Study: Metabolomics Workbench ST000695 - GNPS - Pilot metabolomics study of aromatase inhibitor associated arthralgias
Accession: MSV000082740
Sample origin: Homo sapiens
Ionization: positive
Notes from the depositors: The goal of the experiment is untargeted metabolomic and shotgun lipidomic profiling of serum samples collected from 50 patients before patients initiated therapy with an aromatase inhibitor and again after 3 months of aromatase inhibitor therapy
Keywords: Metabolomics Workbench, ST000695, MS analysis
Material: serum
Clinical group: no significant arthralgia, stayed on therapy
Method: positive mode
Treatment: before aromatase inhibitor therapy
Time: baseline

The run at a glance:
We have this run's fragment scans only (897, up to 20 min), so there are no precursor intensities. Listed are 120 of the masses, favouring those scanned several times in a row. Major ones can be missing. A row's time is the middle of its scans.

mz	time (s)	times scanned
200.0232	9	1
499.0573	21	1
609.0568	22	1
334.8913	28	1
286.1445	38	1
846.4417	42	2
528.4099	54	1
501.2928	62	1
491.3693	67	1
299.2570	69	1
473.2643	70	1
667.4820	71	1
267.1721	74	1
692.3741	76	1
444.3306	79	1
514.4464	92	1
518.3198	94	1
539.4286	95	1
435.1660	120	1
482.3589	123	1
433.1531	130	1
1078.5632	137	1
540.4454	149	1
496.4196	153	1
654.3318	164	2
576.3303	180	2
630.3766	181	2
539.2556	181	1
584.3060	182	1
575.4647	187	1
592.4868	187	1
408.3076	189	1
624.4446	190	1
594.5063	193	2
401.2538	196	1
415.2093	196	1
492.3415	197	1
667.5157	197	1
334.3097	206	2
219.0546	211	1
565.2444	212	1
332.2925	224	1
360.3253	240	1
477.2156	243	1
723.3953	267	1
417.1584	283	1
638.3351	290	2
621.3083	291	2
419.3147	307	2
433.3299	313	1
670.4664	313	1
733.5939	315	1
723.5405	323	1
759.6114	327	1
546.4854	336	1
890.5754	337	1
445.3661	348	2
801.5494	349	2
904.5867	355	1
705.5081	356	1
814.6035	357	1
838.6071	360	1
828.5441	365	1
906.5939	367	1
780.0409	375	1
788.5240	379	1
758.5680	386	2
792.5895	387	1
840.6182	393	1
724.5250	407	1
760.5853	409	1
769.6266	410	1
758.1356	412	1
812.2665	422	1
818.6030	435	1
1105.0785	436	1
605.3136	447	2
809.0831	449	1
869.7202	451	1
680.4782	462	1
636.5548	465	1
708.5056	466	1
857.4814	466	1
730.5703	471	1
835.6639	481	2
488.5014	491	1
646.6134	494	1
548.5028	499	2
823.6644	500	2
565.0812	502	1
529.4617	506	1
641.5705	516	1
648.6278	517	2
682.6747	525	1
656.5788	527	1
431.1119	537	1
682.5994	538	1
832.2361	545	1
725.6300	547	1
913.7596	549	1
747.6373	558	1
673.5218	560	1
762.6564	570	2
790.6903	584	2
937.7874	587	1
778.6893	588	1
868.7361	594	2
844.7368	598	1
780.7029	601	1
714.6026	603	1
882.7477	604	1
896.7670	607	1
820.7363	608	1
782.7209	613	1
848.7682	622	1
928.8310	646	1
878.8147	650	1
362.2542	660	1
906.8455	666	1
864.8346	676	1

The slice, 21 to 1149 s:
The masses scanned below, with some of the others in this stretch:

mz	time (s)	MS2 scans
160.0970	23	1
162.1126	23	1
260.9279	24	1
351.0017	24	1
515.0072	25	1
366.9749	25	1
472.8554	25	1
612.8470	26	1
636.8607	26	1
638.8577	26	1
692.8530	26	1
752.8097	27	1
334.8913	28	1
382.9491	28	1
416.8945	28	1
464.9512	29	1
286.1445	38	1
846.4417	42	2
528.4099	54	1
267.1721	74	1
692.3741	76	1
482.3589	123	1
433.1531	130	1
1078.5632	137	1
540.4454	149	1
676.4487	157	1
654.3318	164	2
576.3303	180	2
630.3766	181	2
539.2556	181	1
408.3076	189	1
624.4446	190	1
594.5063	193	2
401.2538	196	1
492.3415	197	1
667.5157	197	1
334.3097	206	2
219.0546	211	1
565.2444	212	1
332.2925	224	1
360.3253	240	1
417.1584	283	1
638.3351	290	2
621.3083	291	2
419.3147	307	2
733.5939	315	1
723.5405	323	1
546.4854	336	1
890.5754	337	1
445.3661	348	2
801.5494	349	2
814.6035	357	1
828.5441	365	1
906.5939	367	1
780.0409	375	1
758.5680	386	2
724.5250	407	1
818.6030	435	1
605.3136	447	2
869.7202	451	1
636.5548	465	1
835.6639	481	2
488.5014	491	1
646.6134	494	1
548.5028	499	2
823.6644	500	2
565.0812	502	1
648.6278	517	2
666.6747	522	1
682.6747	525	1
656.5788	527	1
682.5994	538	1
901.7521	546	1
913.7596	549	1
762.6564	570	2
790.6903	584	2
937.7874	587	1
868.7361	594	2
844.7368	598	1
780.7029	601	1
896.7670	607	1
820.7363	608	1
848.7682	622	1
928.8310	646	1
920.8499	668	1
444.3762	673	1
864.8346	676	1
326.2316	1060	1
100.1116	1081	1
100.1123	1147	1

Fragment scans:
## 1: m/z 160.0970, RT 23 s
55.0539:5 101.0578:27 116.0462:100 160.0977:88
Ion formula probably C7H14NO3+. (p = 0.51).
Annotated peaks:
  55.0539 C4H7+
  160.0977 precursor

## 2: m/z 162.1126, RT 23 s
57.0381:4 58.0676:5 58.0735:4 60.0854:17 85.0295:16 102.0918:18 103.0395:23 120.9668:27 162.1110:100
Losses from the precursor: C3H9N to 103.0395, C2H4O2 to 102.0918. Small ions: 103.0395 C4H7O3+, 102.0918 C5H12NO+.

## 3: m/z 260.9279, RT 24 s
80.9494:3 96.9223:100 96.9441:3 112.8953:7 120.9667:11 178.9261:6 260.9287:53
Likely inorganic or metal-containing ion. (p = 0.80)

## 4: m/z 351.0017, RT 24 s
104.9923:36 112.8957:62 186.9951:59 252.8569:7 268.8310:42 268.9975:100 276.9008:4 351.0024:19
Reads as salt cluster ion (C8H12O8Na5+). (p = 0.88)

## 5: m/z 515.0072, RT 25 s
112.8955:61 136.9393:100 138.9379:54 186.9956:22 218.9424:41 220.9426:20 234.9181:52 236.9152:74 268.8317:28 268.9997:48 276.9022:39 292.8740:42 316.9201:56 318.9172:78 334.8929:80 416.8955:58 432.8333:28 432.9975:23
Likely inorganic or metal-containing ion. (p = 0.80)

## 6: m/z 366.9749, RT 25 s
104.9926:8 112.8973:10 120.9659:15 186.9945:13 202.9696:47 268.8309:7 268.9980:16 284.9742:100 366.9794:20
Likely inorganic or metal-containing ion. (p = 0.80)

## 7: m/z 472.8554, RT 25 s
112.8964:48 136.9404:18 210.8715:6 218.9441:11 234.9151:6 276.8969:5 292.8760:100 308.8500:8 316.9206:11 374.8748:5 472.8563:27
Likely inorganic or metal-containing ion. (p = 0.80)

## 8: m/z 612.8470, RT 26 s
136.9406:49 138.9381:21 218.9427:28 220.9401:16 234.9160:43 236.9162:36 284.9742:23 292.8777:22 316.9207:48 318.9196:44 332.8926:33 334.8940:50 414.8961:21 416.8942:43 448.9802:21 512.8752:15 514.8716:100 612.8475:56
Likely inorganic or metal-containing ion. (p = 0.80)

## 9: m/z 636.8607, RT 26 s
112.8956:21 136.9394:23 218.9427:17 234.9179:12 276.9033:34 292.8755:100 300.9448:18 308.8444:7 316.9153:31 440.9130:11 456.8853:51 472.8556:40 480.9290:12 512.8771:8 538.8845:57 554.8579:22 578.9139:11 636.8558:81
Likely inorganic or metal-containing ion. (p = 0.80)

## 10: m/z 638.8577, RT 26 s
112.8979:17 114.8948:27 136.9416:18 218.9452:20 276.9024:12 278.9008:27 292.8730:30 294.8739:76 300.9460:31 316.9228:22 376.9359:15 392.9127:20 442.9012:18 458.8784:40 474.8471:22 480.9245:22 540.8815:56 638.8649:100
Likely inorganic or metal-containing ion. (p = 0.80)

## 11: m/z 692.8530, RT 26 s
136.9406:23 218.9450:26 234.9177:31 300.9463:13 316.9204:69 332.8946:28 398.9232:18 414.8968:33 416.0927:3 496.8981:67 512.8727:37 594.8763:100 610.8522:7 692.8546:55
Likely inorganic or metal-containing ion. (p = 0.80)

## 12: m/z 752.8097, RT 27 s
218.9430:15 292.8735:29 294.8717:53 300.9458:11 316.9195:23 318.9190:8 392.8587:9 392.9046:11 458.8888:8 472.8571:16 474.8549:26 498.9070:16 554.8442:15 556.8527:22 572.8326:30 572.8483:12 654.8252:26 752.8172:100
Tentative formulas, best first: C18H8BrCl2N2O22+ 0.11.

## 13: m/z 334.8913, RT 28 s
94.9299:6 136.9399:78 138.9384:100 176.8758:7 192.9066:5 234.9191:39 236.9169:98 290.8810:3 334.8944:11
Likely inorganic or metal-containing ion. (p = 0.80)

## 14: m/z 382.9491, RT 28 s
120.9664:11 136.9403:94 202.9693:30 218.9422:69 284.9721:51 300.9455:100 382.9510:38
Likely inorganic or metal-containing ion. (p = 0.80)

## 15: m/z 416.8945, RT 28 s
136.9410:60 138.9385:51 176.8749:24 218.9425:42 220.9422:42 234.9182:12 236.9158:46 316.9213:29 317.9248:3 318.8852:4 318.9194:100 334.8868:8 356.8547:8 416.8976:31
Likely inorganic or metal-containing ion. (p = 0.80)

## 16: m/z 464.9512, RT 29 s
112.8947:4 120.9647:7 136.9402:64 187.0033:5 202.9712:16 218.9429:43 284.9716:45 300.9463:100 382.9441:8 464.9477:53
Likely inorganic or metal-containing ion. (p = 0.80)

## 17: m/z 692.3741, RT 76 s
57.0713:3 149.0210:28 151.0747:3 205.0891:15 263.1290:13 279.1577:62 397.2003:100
Tentative formulas, best first: C38H55NNaO9+ 0.11.

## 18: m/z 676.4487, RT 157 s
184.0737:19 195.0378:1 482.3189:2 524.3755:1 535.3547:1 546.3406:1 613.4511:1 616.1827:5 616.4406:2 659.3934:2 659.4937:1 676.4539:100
Ion formula probably C35H67NO9P+. (p = 0.59).
Annotated peaks:
  184.0737 C5H15NO4P+
  482.3189 C27H47O5P+•
  524.3755 C33H50NO4+
  676.4539 precursor

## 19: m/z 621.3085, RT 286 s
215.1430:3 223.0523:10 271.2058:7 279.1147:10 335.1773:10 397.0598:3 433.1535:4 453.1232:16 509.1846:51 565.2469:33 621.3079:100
Likely formula C33H50O7P2 ([M+H]+, ion C33H51O7P2+). (p = 0.95).
Annotated peaks:
  215.1430 C15H19O+
  223.0523 C11H12O3P+
  271.2058 C19H27O+
  279.1147 C15H20O3P+
  335.1773 C19H28O3P+
  397.0598 C17H19O7P2+
  433.1535 C19H31O7P2+
  453.1232 C21H27O7P2+
  509.1846 C25H35O7P2+
  565.2469 C29H43O7P2+
  621.3079 precursor

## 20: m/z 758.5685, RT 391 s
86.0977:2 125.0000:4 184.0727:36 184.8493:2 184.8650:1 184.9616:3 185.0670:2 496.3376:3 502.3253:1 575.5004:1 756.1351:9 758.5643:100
[M+H]+ of PC 34:2, C42H80NO8P (rule-based lipid annotation).
Annotated peaks:
  125.0000 C2H6O4P+
  184.0727 C5H15NO4P+
  496.3376 C24H51NO7P+
  758.5643 precursor

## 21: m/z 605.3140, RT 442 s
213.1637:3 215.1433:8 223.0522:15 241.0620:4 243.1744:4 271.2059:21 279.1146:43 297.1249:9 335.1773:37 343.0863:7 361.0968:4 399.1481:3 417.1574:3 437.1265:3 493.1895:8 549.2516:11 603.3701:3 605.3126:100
Level 3: C33H50O6P2 | [M+H]+ | Bis (2,4-di-tert-butylphenyl) pentaerythritol diphosphite or isomer | CC(C)(C)c1ccc(OP2OCC3(CO2)COP(Oc2ccc(C(C)(C)C)cc2C(C)(C)C)OC3)c(C(C)(C)C)c1.
Annotated peaks:
  213.1637 C16H21+
  215.1433 C15H19O+
  223.0522 C11H12O3P+
  243.1744 C17H23O+
  271.2059 C19H27O+
  279.1146 C15H20O3P+
  335.1773 C19H28O3P+
  605.3126 precursor

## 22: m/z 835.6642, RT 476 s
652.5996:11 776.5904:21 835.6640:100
Lipid SM 42:2;O2 (C47H93N2O6P, [M+Na]+); chains and positions are not fixed. (p = 0.95).
Annotated peaks:
  776.5904 C44H84NNaO6P+
  835.6640 precursor

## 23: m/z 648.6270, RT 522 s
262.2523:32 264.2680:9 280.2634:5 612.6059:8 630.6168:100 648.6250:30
Composition C42H82NO3+; not identified further. (p = 1.00).
Annotated peaks:
  262.2523 C18H32N+
  264.2680 C18H34N+
  280.2634 C18H34NO+
  612.6059 C42H78NO+
  630.6168 C42H80NO2+
  648.6250 precursor

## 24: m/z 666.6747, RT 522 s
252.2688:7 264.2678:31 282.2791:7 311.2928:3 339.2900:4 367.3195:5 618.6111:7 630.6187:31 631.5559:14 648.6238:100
Likely inorganic or metal-containing ion. (p = 0.80)

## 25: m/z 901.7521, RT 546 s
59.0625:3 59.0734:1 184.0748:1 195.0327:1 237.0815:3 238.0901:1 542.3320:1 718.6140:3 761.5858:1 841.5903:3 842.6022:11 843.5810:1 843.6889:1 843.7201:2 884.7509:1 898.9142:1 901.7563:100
Ion formula probably C55H101N2O7+. This ion alone may not settle the call.

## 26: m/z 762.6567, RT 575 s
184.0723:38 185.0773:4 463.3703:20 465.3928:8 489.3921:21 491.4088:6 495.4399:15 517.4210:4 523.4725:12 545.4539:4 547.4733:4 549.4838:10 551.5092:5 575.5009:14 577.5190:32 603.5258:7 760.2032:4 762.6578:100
[M+NH4]+ of TG 44:3, C47H84O6 (rule-based lipid annotation).
Annotated peaks:
  465.3928 C29H53O4+
  489.3921 C31H53O4+
  491.4088 C31H55O4+
  495.4399 C31H59O4+
  523.4725 C33H63O4+
  545.4539 C35H61O4+
  547.4733 C35H63O4+
  575.5009 C37H67O4+
  577.5190 C37H69O4+
  603.5258 C38H69NO4+•
  762.6578 precursor

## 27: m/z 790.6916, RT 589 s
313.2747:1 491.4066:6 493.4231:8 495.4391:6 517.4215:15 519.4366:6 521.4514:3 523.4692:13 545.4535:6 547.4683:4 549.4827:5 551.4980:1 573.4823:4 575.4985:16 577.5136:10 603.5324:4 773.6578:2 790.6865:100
[M+NH4]+ of TG 46:3, C49H88O6 (rule-based lipid annotation).
Annotated peaks:
  313.2747 C19H37O3+
  493.4231 C31H57O4+
  495.4391 C31H59O4+
  603.5324 C39H71O4+
  790.6865 precursor

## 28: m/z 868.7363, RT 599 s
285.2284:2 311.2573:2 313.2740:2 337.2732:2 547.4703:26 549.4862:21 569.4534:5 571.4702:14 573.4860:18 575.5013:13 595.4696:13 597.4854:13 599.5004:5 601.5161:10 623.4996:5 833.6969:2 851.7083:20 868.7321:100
[M+NH4]+ of TG 52:6, C55H94O6 (rule-based lipid annotation).
Annotated peaks:
  311.2573 C19H35O3+
  313.2740 C19H37O3+
  337.2732 C21H37O3+
  547.4703 C35H63O4+
  549.4862 C35H65O4+
  571.4702 C37H63O4+
  573.4860 C37H65O4+
  575.5013 C37H67O4+
  595.4696 C39H63O4+
  597.4854 C39H65O4+
  851.7083 C55H95O6+
  868.7321 precursor

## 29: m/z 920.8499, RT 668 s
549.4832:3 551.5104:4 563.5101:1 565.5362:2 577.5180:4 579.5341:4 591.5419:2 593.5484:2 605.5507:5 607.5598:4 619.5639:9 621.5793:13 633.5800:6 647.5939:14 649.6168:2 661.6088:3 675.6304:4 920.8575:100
Composition C58H112NO6+; not identified further. (p = 0.94) Likely class: Glycerolipids. What was isolated is the M+2 isotope of that ion.

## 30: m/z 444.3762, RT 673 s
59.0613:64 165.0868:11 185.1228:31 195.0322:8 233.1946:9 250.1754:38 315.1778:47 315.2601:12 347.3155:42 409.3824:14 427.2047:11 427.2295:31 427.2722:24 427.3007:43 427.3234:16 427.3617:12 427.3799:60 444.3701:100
Small ions: 59.0613 C2H7N2+.

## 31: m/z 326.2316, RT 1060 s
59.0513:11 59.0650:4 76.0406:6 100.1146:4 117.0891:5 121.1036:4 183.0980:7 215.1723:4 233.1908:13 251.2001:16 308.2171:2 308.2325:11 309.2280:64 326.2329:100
Ion formula probably C18H32NO4+. The call may need more than this one scan.

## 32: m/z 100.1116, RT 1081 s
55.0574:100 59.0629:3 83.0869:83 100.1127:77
Ion formula probably C6H14N+. This scan alone may not settle the call.

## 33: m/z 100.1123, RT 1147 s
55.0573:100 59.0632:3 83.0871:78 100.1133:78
Composition C6H14N+; not identified further.

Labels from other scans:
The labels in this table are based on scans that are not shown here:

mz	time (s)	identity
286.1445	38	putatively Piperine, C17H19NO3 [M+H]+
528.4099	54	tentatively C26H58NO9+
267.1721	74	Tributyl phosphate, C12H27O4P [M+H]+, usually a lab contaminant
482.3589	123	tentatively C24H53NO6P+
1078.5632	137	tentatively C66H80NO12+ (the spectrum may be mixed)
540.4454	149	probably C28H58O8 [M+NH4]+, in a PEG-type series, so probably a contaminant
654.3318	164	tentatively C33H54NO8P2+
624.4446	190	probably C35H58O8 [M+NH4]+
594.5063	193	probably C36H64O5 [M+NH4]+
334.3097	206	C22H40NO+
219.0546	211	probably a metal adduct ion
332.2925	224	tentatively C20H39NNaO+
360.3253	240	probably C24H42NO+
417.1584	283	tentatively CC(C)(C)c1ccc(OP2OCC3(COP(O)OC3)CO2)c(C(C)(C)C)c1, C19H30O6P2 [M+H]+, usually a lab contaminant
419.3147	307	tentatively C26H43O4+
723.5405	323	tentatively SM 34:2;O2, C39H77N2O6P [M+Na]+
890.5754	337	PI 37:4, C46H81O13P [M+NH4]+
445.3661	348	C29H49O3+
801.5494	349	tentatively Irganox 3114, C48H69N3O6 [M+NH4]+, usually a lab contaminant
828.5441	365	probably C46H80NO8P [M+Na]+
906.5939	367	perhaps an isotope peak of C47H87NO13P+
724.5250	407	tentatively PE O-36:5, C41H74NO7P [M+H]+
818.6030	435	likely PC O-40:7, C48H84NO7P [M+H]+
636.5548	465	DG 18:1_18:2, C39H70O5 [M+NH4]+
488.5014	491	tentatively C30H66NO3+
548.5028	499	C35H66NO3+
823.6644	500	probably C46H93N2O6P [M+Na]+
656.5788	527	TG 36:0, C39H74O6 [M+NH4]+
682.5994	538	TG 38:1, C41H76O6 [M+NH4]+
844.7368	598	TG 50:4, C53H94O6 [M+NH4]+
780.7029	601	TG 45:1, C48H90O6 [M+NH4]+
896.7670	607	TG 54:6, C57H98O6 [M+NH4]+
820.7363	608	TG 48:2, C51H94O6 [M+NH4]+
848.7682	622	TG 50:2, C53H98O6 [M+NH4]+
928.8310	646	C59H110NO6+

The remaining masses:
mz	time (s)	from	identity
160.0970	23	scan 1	tentatively C7H14NO3+
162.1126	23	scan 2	no label
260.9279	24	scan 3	probably an inorganic or metal-containing ion
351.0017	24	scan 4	probably a salt cluster ion
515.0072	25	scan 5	probably an inorganic or metal-containing ion
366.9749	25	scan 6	probably an inorganic or metal-containing ion
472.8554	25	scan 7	probably an inorganic or metal-containing ion
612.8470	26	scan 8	probably an inorganic or metal-containing ion
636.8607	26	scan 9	probably an inorganic or metal-containing ion
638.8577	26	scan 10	probably an inorganic or metal-containing ion
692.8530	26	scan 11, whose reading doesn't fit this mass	no label
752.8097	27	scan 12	no label
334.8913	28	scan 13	probably an inorganic or metal-containing ion
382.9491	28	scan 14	probably an inorganic or metal-containing ion
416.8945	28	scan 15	probably an inorganic or metal-containing ion
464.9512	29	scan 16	probably an inorganic or metal-containing ion
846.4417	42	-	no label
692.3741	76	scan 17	no label
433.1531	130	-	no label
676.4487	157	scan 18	tentatively C35H67NO9P+
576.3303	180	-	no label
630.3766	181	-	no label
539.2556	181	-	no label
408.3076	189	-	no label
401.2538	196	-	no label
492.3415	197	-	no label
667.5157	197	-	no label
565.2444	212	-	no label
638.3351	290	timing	probably [M+NH4]+ of the molecule that gives 621.3083 (C33H50O7P2)
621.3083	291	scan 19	probably C33H50O7P2 [M+H]+
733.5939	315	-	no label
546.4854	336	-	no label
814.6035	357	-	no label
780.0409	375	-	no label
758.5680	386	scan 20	PC 34:2, C42H80NO8P [M+H]+
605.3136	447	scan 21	tentatively Bis (2,4-di-tert-butylphenyl) pentaerythritol diphosphite or an isomer, C33H50O6P2 [M+H]+, usually a lab contaminant
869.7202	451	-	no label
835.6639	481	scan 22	SM 42:2;O2, C47H93N2O6P [M+Na]+
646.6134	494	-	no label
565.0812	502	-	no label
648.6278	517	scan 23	C42H82NO3+
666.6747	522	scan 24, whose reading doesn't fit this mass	no label
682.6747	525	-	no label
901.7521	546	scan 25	tentatively C55H101N2O7+
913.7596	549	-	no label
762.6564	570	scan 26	TG 44:3, C47H84O6 [M+NH4]+
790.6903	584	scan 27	TG 46:3, C49H88O6 [M+NH4]+
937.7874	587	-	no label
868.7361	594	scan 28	TG 52:6, C55H94O6 [M+NH4]+
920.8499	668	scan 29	perhaps an isotope peak of C58H112NO6+
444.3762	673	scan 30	no label
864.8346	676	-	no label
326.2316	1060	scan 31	tentatively C18H32NO4+
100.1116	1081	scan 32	tentatively C6H14N+
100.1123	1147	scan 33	probably C6H14N+

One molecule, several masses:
- At 291 s, 2 masses probably come from one molecule, C33H50O7P2: 621.3083 [M+H]+ and 638.3351 [M+NH4]+.